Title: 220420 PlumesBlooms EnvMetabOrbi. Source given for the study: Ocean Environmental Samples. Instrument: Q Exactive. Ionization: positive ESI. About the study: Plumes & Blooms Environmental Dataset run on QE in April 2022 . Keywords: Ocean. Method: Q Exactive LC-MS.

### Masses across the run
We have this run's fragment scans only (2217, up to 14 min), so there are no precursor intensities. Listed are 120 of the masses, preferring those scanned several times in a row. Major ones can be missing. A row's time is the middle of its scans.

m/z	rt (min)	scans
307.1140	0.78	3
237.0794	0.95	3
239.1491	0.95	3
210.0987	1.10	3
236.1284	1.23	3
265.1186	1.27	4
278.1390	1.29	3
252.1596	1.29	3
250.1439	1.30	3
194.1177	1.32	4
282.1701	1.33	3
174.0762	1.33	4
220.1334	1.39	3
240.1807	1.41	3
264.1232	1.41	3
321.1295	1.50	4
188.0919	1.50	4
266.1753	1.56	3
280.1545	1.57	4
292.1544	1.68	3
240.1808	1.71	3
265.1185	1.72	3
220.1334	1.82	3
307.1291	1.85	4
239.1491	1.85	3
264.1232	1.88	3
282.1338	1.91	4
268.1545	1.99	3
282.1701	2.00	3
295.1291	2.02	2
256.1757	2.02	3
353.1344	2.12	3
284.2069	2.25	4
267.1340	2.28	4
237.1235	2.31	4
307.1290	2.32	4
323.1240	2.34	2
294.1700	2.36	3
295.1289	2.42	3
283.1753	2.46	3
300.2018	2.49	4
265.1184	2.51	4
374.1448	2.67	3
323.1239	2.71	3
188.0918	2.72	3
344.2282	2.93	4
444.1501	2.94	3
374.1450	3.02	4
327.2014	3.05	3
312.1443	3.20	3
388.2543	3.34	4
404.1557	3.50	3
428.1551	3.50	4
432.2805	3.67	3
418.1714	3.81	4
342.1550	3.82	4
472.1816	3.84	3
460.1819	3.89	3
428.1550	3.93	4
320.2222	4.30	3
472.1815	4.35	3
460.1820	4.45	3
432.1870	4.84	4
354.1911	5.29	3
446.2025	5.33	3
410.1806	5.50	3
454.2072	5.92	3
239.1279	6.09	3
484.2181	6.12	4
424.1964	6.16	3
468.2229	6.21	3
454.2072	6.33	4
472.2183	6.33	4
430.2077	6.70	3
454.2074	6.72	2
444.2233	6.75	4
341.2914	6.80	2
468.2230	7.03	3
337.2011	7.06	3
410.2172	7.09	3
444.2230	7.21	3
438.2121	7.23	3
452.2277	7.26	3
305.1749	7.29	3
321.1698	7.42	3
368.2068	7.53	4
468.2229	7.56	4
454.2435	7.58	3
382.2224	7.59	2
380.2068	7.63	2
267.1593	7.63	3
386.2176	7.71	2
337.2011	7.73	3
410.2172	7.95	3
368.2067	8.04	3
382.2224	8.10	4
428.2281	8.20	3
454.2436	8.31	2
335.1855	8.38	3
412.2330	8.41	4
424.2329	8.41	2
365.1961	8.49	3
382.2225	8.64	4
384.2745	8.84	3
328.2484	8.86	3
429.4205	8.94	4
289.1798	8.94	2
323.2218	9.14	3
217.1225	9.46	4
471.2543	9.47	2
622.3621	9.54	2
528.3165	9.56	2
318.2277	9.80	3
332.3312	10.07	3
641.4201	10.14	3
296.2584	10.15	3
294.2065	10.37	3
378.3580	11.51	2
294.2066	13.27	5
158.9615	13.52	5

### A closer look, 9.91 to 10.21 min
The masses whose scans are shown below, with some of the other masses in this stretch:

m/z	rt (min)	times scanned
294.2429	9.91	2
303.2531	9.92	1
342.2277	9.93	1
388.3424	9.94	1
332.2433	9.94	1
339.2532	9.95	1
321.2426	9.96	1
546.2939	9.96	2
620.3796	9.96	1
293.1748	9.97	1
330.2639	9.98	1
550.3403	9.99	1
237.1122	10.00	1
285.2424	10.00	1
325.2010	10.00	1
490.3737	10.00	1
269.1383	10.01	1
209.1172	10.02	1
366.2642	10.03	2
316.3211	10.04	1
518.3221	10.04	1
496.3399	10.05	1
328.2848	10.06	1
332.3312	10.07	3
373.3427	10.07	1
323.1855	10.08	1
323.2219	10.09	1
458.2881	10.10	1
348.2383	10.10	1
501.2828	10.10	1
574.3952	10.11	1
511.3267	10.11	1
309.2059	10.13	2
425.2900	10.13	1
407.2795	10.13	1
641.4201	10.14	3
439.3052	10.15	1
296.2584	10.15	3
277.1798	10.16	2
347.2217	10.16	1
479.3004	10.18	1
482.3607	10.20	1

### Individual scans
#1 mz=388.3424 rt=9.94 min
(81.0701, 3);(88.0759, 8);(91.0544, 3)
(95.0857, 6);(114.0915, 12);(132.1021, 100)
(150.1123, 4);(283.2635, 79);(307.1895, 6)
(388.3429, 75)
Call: Tentatively 2-[bis(2-hydroxyethyl)amino]ethyl hexadecanoate, CCCCCCCCCCCCCCCC(=O)OCCN(CCO)CCO or a related isomer (C22H45NO4, [M+H]+). Class: Fatty Acyls.
Ranked candidates for C22H45NO4 [M+H]+: 0.43 2-[bis(2-hydroxyethyl)amino]ethyl hexadecanoate, CCCCCCCCCCCCCCCC(=O)OCCN(CCO)CCO; 0.57 other
Fragment ions: 388.3429: C22H46NO4+ (precursor); 283.2635: C18H35O2+; 132.1021: C6H14NO2+; 114.0915: C6H12NO+; 95.0857: C7H11+; 88.0759: C4H10NO+

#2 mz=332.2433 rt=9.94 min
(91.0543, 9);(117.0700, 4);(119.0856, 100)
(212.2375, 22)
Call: Ion formula C17H34NO5+; adduct and structure open. This scan alone may not settle the call.
Fragment ions: 212.2375: C14H30N+; 119.0856: C9H11+; 91.0543: C7H7+

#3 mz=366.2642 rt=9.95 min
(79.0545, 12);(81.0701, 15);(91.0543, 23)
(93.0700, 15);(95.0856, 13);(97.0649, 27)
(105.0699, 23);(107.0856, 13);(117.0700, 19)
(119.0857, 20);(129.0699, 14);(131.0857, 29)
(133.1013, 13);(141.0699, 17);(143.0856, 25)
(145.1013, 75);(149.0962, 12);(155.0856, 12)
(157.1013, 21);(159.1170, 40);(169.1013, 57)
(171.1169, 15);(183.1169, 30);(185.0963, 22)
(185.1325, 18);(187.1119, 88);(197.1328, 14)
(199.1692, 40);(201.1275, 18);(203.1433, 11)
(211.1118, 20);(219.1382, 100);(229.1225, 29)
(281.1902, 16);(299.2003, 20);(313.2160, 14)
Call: C21H36NO4+; most likely C21H32O4 as [M+NH4]+. No structure assigned.
Fragment ions: 313.2160: C21H29O2+ (loss of 2 H2O + NH3); 299.2003: C20H27O2+; 281.1902: C20H25O+; 219.1382: C14H19O2+; 203.1433: C14H19O+; 201.1275: C14H17O+; 199.1692: C12H23O2+; 197.1328: C15H17+; 187.1119: C13H15O+; 185.1325: C14H17+; 185.0963: C13H13O+; 183.1169: C14H15+; 171.1169: C13H15+; 169.1013: C13H13+; 159.1170: C12H15+; 157.1013: C12H13+; 155.0856: C12H11+; 149.0962: C10H13O+; 145.1013: C11H13+; 143.0856: C11H11+; 141.0699: C11H9+; 133.1013: C10H13+; 131.0857: C10H11+; 129.0699: C10H9+; 119.0857: C9H11+; 117.0700: C9H9+; 107.0856: C8H11+; 105.0699: C8H9+; 97.0649: C6H9O+; 95.0856: C7H11+; 93.0700: C7H9+; 91.0543: C7H7+; 81.0701: C6H9+; 79.0545: C6H7+

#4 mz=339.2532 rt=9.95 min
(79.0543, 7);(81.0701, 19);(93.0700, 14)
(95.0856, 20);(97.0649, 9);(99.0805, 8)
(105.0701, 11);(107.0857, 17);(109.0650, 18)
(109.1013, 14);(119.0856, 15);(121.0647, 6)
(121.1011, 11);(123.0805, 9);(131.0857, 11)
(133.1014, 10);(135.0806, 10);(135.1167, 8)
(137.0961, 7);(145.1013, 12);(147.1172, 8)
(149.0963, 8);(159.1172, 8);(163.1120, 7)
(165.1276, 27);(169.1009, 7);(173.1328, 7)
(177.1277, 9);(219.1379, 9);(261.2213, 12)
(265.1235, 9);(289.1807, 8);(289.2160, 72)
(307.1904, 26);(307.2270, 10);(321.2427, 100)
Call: Ion formula C20H35O4+; adduct and structure open.
Fragment ions: 321.2427: C20H33O3+ (loss of H2O); 307.2270: C19H31O3+ (loss of CH4O); 289.2160: C19H29O2+; 261.2213: C18H29O+ (loss of C2H6O3); 177.1277: C12H17O+; 173.1328: C13H17+; 169.1009: C13H13+; 165.1276: C11H17O+; 163.1120: C11H15O+; 159.1172: C12H15+; 149.0963: C10H13O+; 147.1172: C11H15+; 145.1013: C11H13+; 137.0961: C9H13O+; 135.1167: C10H15+; 135.0806: C9H11O+; 133.1014: C10H13+; 131.0857: C10H11+; 123.0805: C8H11O+; 121.1011: C9H13+; 121.0647: C8H9O+; 119.0856: C9H11+; 109.1013: C8H13+; 109.0650: C7H9O+; 107.0857: C8H11+; 105.0701: C8H9+; 99.0805: C6H11O+; 97.0649: C6H9O+; 95.0856: C7H11+; 93.0700: C7H9+; 81.0701: C6H9+; 79.0543: C6H7+

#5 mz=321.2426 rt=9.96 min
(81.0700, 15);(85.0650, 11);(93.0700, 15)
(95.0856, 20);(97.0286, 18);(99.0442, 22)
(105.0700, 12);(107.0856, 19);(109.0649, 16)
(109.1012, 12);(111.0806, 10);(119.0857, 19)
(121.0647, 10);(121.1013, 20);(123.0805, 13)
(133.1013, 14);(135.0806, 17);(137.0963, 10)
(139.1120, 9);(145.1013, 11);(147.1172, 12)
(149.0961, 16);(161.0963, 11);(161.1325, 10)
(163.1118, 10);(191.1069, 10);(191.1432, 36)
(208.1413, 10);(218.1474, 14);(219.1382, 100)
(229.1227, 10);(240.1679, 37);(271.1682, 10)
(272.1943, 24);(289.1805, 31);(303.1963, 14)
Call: Ion formula C20H33O3+; adduct and structure open. This scan alone may not settle the call.
Fragment ions: 219.1382: C14H19O2+; 191.1432: C13H19O+; 191.1069: C12H15O2+; 163.1118: C11H15O+; 161.1325: C12H17+; 161.0963: C11H13O+; 149.0961: C10H13O+; 147.1172: C11H15+; 145.1013: C11H13+; 139.1120: C9H15O+; 137.0963: C9H13O+; 135.0806: C9H11O+; 133.1013: C10H13+; 123.0805: C8H11O+; 121.1013: C9H13+; 121.0647: C8H9O+; 119.0857: C9H11+; 111.0806: C7H11O+; 109.1012: C8H13+; 109.0649: C7H9O+; 107.0856: C8H11+; 105.0700: C8H9+; 99.0442: C5H7O2+; 97.0286: C5H5O2+; 95.0856: C7H11+; 93.0700: C7H9+; 85.0650: C5H9O+; 81.0700: C6H9+

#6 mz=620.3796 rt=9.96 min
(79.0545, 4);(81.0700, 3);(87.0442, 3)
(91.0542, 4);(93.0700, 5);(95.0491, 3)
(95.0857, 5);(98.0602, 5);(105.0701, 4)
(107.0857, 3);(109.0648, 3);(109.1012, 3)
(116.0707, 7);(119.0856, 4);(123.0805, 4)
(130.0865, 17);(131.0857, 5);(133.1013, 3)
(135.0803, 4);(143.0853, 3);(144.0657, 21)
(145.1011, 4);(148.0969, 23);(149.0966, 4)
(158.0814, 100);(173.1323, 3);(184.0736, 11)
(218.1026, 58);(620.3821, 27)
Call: Candidate ion formulas, none certain: C34H54NO9+, score 0.81. Under C34H54NO9+: fragments: 218.1026 C9H16NO5+, 158.0814 C7H12NO3+, 145.1011 C11H13+, 131.0857 C10H11+, 95.0857 C7H11+, 93.0700 C7H9+.

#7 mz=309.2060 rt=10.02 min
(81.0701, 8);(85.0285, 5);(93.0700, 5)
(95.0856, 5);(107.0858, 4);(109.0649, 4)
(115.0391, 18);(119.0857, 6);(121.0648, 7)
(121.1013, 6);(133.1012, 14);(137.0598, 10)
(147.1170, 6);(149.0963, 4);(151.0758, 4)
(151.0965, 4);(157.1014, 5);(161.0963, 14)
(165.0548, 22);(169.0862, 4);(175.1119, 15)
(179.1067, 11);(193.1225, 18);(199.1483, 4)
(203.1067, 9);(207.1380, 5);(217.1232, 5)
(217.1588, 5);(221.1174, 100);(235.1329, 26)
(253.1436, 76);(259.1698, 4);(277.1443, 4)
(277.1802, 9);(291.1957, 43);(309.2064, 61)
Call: Ion formula C18H29O4+; adduct and structure open.
Fragment ions: 309.2064: C18H29O4+ (precursor); 291.1957: C18H27O3+ (loss of H2O); 277.1802: C17H25O3+ (loss of CH4O); 253.1436: C14H21O4+ (loss of C4H8); 235.1329: C14H19O3+ (loss of C4H10O); 221.1174: C13H17O3+ (loss of C5H12O); 217.1588: C15H21O+ (loss of C3H8O3); 207.1380: C13H19O2+; 199.1483: C15H19+; 193.1225: C12H17O2+; 179.1067: C11H15O2+; 175.1119: C12H15O+; 169.0862: C9H13O3+; 165.0548: C9H9O3+; 161.0963: C11H13O+; 157.1014: C12H13+; 151.0965: C6H15O4+; 147.1170: C11H15+; 137.0598: C8H9O2+; 133.1012: C10H13+; 121.1013: C9H13+; 121.0648: C8H9O+; 119.0857: C9H11+; 115.0391: C5H7O3+; 109.0649: C7H9O+; 107.0858: C8H11+; 95.0856: C7H11+; 93.0700: C7H9+; 85.0285: C4H5O2+; 81.0701: C6H9+

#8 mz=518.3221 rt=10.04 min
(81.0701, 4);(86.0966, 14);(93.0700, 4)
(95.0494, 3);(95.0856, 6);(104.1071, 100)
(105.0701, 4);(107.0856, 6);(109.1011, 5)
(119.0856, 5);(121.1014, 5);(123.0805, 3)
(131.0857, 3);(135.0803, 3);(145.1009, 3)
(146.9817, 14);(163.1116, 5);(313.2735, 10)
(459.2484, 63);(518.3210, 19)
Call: Level 3: C24H50NO7P | [M+Na]+ | LPC 16:0 or isomer.
Fragment ions: 518.3210: C24H50NNaO7P+ (precursor); 459.2484: C21H41NaO7P+ (loss of C3H9N); 313.2735: C19H37O3+; 146.9817: C2H5NaO4P+; 109.1011: C8H13+; 104.1071: C5H14NO+; 95.0856: C7H11+; 86.0966: C5H12N+; 81.0701: C6H9+

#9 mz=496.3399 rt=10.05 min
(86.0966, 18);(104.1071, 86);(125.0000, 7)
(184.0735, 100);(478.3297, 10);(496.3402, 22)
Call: Elutes with scan 8, and together they fit one molecule, C24H50NO7P, as [M+Na]+ there and [M+H]+ here. Lipid: LPC 16:0 (C24H50NO7P, [M+H]+). The spectrum gives chain length, not branching or attachment site.
Fragment ions: 496.3402: C24H51NO7P+ (precursor); 478.3297: C24H49NO6P+ (loss of H2O); 184.0735: C5H15NO4P+; 125.0000: C2H6O4P+; 104.1071: C5H14NO+; 86.0966: C5H12N+

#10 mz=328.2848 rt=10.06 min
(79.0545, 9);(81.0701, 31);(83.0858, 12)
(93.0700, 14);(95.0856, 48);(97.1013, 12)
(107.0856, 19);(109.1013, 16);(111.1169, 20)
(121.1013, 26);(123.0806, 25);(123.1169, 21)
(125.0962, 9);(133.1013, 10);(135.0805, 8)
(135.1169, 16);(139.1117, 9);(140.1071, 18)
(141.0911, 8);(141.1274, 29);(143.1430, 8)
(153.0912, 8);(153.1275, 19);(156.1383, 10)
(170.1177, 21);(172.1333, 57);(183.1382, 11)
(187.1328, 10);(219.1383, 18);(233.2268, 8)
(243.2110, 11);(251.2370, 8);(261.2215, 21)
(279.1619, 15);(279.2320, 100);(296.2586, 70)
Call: Ion formula C19H38NO3+; adduct and structure open.
Fragment ions: 296.2586: C18H34NO2+ (loss of CH4O); 279.2320: C18H31O2+; 261.2215: C18H29O+; 251.2370: C17H31O+ (loss of C2H7NO2); 243.2110: C18H27+; 233.2268: C17H29+; 187.1328: C10H19O3+; 183.1382: C11H19O2+; 172.1333: C9H18NO2+; 170.1177: C9H16NO2+; 156.1383: C9H18NO+; 153.1275: C10H17O+; 153.0912: C9H13O2+; 143.1430: C9H19O+; 141.1274: C9H17O+; 141.0911: C8H13O2+; 140.1071: C8H14NO+; 139.1117: C9H15O+; 135.1169: C10H15+; 135.0805: C9H11O+; 133.1013: C10H13+; 125.0962: C8H13O+; 123.1169: C9H15+; 123.0806: C8H11O+; 121.1013: C9H13+; 111.1169: C8H15+; 109.1013: C8H13+; 107.0856: C8H11+; 97.1013: C7H13+; 95.0856: C7H11+; 93.0700: C7H9+; 83.0858: C6H11+; 81.0701: C6H9+; 79.0545: C6H7+

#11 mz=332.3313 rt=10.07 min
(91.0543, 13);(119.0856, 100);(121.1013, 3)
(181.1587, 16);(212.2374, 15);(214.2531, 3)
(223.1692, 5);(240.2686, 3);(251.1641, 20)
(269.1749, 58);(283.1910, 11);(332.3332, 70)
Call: Ion formula C23H42N+; adduct and structure open.
Fragment ions: 332.3332: C23H42N+ (precursor); 212.2374: C14H30N+; 119.0856: C9H11+; 91.0543: C7H7+

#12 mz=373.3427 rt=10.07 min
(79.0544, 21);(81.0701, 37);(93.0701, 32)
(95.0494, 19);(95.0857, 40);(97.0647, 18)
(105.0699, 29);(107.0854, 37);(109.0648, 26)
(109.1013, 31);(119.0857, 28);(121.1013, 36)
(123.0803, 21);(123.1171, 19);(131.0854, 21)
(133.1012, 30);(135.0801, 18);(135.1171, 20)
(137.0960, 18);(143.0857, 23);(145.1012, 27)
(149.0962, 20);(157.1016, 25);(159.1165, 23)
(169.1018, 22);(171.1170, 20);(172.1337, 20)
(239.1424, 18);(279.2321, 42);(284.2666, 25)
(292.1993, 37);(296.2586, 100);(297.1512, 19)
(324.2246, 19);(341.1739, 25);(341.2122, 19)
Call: Small ions: 172.1337 C9H18NO2+, 171.1170 C13H15+, 159.1165 C12H15+, 157.1016 C12H13+, 149.0962 C10H13O+, 145.1012 C11H13+, 143.0857 C11H11+, 137.0960 C9H13O+, 135.1171 C10H15+, 135.0801 C9H11O+, 133.1012 C10H13+, 131.0854 C10H11+, 123.1171 C9H15+, 123.0803 C8H11O+, 121.1013 C9H13+, 119.0857 C9H11+, 109.1013 C8H13+, 109.0648 C7H9O+, 107.0854 C8H11+, 105.0699 C8H9+, 97.0647 C6H9O+, 95.0857 C7H11+, 95.0494 C6H7O+, 93.0701 C7H9+, 81.0701 C6H9+, 79.0544 C6H7+. Candidate ion formulas, none certain: C21H45N2O3+, score 0.39.

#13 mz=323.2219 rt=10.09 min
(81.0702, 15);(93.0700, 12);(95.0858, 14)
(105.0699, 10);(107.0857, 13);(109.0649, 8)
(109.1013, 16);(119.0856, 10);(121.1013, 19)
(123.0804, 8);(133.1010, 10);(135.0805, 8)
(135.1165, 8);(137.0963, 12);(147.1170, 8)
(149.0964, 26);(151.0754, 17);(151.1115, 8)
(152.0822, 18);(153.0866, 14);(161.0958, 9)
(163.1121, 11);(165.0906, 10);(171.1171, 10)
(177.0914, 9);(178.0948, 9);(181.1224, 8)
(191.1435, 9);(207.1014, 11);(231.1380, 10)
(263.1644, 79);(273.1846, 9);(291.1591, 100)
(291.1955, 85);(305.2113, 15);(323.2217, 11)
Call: Ion formula probably C19H31O4+.
Fragment ions: 323.2217: C19H31O4+ (precursor); 305.2113: C19H29O3+ (loss of H2O); 291.1955: C18H27O3+ (loss of CH4O); 273.1846: C18H25O2+; 263.1644: C16H23O3+ (loss of C3H8O); 207.1014: C12H15O3+; 191.1435: C13H19O+; 181.1224: C11H17O2+; 177.0914: C11H13O2+; 171.1171: C13H15+; 165.0906: C10H13O2+; 163.1121: C11H15O+; 161.0958: C11H13O+; 151.1115: C10H15O+; 151.0754: C9H11O2+; 149.0964: C10H13O+; 147.1170: C11H15+; 137.0963: C9H13O+; 135.1165: C10H15+; 135.0805: C9H11O+; 133.1010: C10H13+; 123.0804: C8H11O+; 121.1013: C9H13+; 119.0856: C9H11+; 109.1013: C8H13+; 109.0649: C7H9O+; 107.0857: C8H11+; 105.0699: C8H9+; 95.0858: C7H11+; 93.0700: C7H9+; 81.0702: C6H9+

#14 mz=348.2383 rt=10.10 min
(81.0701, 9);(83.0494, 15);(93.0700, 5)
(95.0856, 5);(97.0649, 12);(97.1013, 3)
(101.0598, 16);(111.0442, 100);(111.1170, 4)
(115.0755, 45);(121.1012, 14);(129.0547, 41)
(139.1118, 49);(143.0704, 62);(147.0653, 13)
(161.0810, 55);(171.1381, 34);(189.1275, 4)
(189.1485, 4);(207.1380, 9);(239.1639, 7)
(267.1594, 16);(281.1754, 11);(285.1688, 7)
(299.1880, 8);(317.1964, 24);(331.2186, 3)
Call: C17H34NO6+; most likely C17H30O6 as [M+NH4]+. No structure assigned. Class: Fatty Acyls.
Fragment ions: 317.1964: C16H29O6+ (loss of CH5N); 281.1754: C16H25O4+; 267.1594: C15H23O4+; 239.1639: C14H23O3+; 171.1381: C10H19O2+; 161.0810: C7H13O4+; 147.0653: C6H11O4+; 143.0704: C7H11O3+; 139.1118: C9H15O+; 129.0547: C6H9O3+; 121.1012: C9H13+; 115.0755: C6H11O2+; 111.1170: C8H15+; 111.0442: C6H7O2+; 101.0598: C5H9O2+; 97.0649: C6H9O+; 95.0856: C7H11+; 93.0700: C7H9+; 83.0494: C5H7O+; 81.0701: C6H9+

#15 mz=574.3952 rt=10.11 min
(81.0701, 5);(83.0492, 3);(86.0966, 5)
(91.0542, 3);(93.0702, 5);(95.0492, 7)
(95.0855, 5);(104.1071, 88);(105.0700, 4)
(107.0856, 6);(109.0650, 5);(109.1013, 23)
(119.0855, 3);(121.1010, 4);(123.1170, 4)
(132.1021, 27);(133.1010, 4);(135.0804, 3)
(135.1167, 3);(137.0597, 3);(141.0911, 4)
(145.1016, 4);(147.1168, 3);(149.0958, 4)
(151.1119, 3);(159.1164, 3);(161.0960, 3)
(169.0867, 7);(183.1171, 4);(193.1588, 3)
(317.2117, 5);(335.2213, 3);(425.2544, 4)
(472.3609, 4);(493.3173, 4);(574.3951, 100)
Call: Small ions: 132.1021 C6H14NO2+, 121.1010 C9H13+, 109.1013 C8H13+, 109.0650 C7H9O+, 107.0856 C8H11+, 104.1071 C5H14NO+, 95.0855 C7H11+, 95.0492 C6H7O+, 93.0702 C7H9+, 86.0966 C5H12N+, 81.0701 C6H9+. Commonly read as 104.1071 (choline), though other structures fit.

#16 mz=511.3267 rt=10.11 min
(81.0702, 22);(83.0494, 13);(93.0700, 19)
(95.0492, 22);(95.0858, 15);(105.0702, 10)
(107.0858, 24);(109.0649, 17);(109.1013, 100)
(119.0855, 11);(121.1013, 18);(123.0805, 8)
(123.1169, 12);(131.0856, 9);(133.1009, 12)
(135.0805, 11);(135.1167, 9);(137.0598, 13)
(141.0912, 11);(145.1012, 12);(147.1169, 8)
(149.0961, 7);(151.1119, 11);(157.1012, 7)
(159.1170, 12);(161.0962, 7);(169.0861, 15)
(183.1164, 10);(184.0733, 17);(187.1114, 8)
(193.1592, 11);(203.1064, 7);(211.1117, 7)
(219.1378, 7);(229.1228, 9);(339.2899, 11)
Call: C28H47O8+; most likely C28H46O8 as [M+H]+. No structure assigned.
Fragment ions: 339.2899: C21H39O3+; 229.1228: C15H17O2+; 219.1378: C14H19O2+; 211.1117: C15H15O+; 203.1064: C13H15O2+; 193.1592: C13H21O+; 187.1114: C13H15O+; 183.1164: C14H15+; 169.0861: C9H13O3+; 161.0962: C11H13O+; 159.1170: C12H15+; 157.1012: C12H13+; 151.1119: C10H15O+; 149.0961: C10H13O+; 147.1169: C11H15+; 145.1012: C11H13+; 141.0912: C8H13O2+; 137.0598: C8H9O2+; 135.1167: C10H15+; 135.0805: C9H11O+; 133.1009: C10H13+; 131.0856: C10H11+; 123.1169: C9H15+; 123.0805: C8H11O+; 121.1013: C9H13+; 119.0855: C9H11+; 109.1013: C8H13+; 109.0649: C7H9O+; 107.0858: C8H11+; 105.0702: C8H9+; 95.0858: C7H11+; 95.0492: C6H7O+; 93.0700: C7H9+; 83.0494: C5H7O+; 81.0702: C6H9+

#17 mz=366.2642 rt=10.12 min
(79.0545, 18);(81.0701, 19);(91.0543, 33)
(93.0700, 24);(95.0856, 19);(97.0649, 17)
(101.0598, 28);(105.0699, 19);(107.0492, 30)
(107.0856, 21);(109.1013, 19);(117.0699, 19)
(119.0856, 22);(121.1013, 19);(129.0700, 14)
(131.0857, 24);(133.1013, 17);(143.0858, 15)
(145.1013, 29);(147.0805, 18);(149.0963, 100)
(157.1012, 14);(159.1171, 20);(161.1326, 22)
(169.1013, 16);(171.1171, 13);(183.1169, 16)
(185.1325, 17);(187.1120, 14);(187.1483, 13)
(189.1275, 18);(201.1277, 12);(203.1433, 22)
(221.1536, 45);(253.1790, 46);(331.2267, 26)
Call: Ion formula C21H36NO4+; adduct and structure open.
Fragment ions: 331.2267: C21H31O3+ (loss of H2O + NH3); 253.1790: C15H25O3+; 221.1536: C14H21O2+; 203.1433: C14H19O+; 201.1277: C14H17O+; 189.1275: C13H17O+; 187.1483: C14H19+; 187.1120: C13H15O+; 185.1325: C14H17+; 183.1169: C14H15+; 171.1171: C13H15+; 169.1013: C13H13+; 161.1326: C12H17+; 159.1171: C12H15+; 157.1012: C12H13+; 149.0963: C10H13O+; 147.0805: C10H11O+; 145.1013: C11H13+; 143.0858: C11H11+; 133.1013: C10H13+; 131.0857: C10H11+; 129.0700: C10H9+; 121.1013: C9H13+; 119.0856: C9H11+; 117.0699: C9H9+; 109.1013: C8H13+; 107.0856: C8H11+; 107.0492: C7H7O+; 105.0699: C8H9+; 101.0598: C5H9O2+; 97.0649: C6H9O+; 95.0856: C7H11+; 93.0700: C7H9+; 91.0543: C7H7+; 81.0701: C6H9+; 79.0545: C6H7+

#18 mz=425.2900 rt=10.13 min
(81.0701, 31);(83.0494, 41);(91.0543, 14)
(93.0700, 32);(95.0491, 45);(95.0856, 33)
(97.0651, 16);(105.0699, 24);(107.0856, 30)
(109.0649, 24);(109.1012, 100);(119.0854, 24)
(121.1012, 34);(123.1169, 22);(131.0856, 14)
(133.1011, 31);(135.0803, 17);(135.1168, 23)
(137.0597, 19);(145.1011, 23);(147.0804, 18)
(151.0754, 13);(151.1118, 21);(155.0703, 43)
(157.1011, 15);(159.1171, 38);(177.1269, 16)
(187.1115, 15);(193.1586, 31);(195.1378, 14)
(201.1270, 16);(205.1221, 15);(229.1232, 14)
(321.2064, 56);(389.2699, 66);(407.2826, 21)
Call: Ion formula C24H41O6+; adduct and structure open.
Fragment ions: 389.2699: C24H37O4+ (loss of 2 H2O); 321.2064: C19H29O4+; 229.1232: C15H17O2+; 205.1221: C13H17O2+; 201.1270: C14H17O+; 195.1378: C12H19O2+; 193.1586: C13H21O+; 187.1115: C13H15O+; 177.1269: C12H17O+; 159.1171: C12H15+; 157.1011: C12H13+; 155.0703: C8H11O3+; 151.1118: C10H15O+; 151.0754: C9H11O2+; 147.0804: C10H11O+; 145.1011: C11H13+; 137.0597: C8H9O2+; 135.1168: C10H15+; 135.0803: C9H11O+; 133.1011: C10H13+; 131.0856: C10H11+; 123.1169: C9H15+; 121.1012: C9H13+; 119.0854: C9H11+; 109.1012: C8H13+; 109.0649: C7H9O+; 107.0856: C8H11+; 105.0699: C8H9+; 97.0651: C6H9O+; 95.0856: C7H11+; 95.0491: C6H7O+; 93.0700: C7H9+; 91.0543: C7H7+; 83.0494: C5H7O+; 81.0701: C6H9+

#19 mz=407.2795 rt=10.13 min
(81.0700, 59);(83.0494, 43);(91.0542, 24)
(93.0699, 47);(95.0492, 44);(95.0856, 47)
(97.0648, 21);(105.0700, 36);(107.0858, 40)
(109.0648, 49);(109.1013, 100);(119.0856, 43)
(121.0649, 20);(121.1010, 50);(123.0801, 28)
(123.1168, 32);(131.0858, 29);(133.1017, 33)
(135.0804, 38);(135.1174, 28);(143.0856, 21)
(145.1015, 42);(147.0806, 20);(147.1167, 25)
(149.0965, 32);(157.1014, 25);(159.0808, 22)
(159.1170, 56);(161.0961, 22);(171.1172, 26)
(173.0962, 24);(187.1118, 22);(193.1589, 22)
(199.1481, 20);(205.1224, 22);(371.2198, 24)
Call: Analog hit: 5-(4-acetyloxy-3-hydroxy-2,5,5,8a-tetramethyl-3,4,4a,6,7,8-hexahydronaphthalen-1-yl)-3-methylpentanoic acid | CC(=O)OC1C(O)C(C)=C(CCC(C)CC(=O)O)C2(C)CCCC(C)(C)C12 | [M+H]+ | delta +26.0157 | +C2H2. Ion C24H39O5+, neutral C24H38O5. The scaffold is a hypothesis.
Fragment ions: 187.1118: C13H15O+; 173.0962: C12H13O+; 171.1172: C13H15+; 161.0961: C11H13O+; 159.1170: C12H15+; 157.1014: C12H13+; 149.0965: C10H13O+; 147.1167: C11H15+; 147.0806: C10H11O+; 145.1015: C11H13+; 143.0856: C11H11+; 135.1174: C10H15+; 135.0804: C9H11O+; 133.1017: C10H13+; 131.0858: C10H11+; 123.1168: C9H15+; 123.0801: C8H11O+; 121.1010: C9H13+; 121.0649: C8H9O+; 119.0856: C9H11+; 109.1013: C8H13+; 109.0648: C7H9O+; 107.0858: C8H11+; 105.0700: C8H9+; 97.0648: C6H9O+; 95.0856: C7H11+; 95.0492: C6H7O+; 93.0699: C7H9+; 91.0542: C7H7+; 81.0700: C6H9+

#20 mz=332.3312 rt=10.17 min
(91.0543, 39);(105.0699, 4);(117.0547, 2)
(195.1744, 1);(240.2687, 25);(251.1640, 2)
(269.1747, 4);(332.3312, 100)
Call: [M]+ of C23H42N: Benzyl-dimethyl-tetradecylammonium, CCCCCCCCCCCCCC[N+](C)(C)Cc1ccccc1, or an isomer much like it. Class: Benzene and substituted derivatives.
Fragment ions: 332.3312: C23H42N+ (precursor); 240.2687: C16H34N+ (loss of C7H8); 105.0699: C8H9+; 91.0543: C7H7+

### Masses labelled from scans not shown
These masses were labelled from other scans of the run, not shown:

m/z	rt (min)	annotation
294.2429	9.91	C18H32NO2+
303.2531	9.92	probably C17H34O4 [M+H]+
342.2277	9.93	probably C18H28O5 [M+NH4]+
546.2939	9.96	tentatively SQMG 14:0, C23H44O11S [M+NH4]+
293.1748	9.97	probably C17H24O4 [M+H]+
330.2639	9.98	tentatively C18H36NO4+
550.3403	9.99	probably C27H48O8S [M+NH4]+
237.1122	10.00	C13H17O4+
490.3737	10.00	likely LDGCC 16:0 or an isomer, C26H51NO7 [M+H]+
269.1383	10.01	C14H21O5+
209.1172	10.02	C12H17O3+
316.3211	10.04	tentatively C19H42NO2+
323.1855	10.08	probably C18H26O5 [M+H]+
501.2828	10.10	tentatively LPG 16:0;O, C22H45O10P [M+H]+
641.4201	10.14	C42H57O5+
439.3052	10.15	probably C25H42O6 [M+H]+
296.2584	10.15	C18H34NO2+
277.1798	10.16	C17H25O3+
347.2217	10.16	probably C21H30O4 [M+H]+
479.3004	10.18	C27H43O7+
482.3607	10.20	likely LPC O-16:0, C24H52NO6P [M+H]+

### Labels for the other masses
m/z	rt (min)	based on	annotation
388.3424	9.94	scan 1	tentatively 2-[bis(2-hydroxyethyl)amino]ethyl hexadecanoate or an isomer, C22H45NO4 [M+H]+, usually a lab contaminant
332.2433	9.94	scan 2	probably C17H34NO5+
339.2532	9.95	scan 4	C20H35O4+
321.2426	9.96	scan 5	probably C20H33O3+
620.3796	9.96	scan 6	not assigned
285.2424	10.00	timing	probably [M+H-H2O]+ of the molecule that gives 303.2531 (C17H34O4)
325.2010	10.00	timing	probably [M+H]+ of the molecule that gives 342.2277 (C18H28O5)
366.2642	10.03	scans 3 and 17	probably C21H32O4 [M+NH4]+
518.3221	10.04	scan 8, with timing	probably [M+Na]+ of the molecule that gives 496.3399 (LPC 16:0)
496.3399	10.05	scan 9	LPC 16:0, C24H50NO7P [M+H]+
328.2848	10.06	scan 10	C19H38NO3+
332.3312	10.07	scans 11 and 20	Benzyl-dimethyl-tetradecylammonium or an isomer, C23H42N [M]+, usually a lab contaminant
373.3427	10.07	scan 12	not assigned
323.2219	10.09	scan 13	tentatively C19H31O4+
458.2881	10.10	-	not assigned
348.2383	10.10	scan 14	probably C17H30O6 [M+NH4]+
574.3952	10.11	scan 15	not assigned
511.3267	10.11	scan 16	probably C28H46O8 [M+H]+
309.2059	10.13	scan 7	C18H29O4+
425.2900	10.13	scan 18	C24H41O6+
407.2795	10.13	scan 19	probably C24H38O5 [M+H]+

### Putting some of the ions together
- At 9.92 min, 2 masses probably come from one molecule, C17H34O4: 303.2531 [M+H]+ and 285.2424 [M+H-H2O]+.
- At 9.93 min, 2 masses probably come from one molecule, C18H28O5: 342.2277 [M+NH4]+ and 325.2010 [M+H]+.
- At 10.05 min, 2 masses probably come from one molecule, LPC 16:0 (C24H50NO7P): 496.3399 [M+H]+ and 518.3221 [M+Na]+.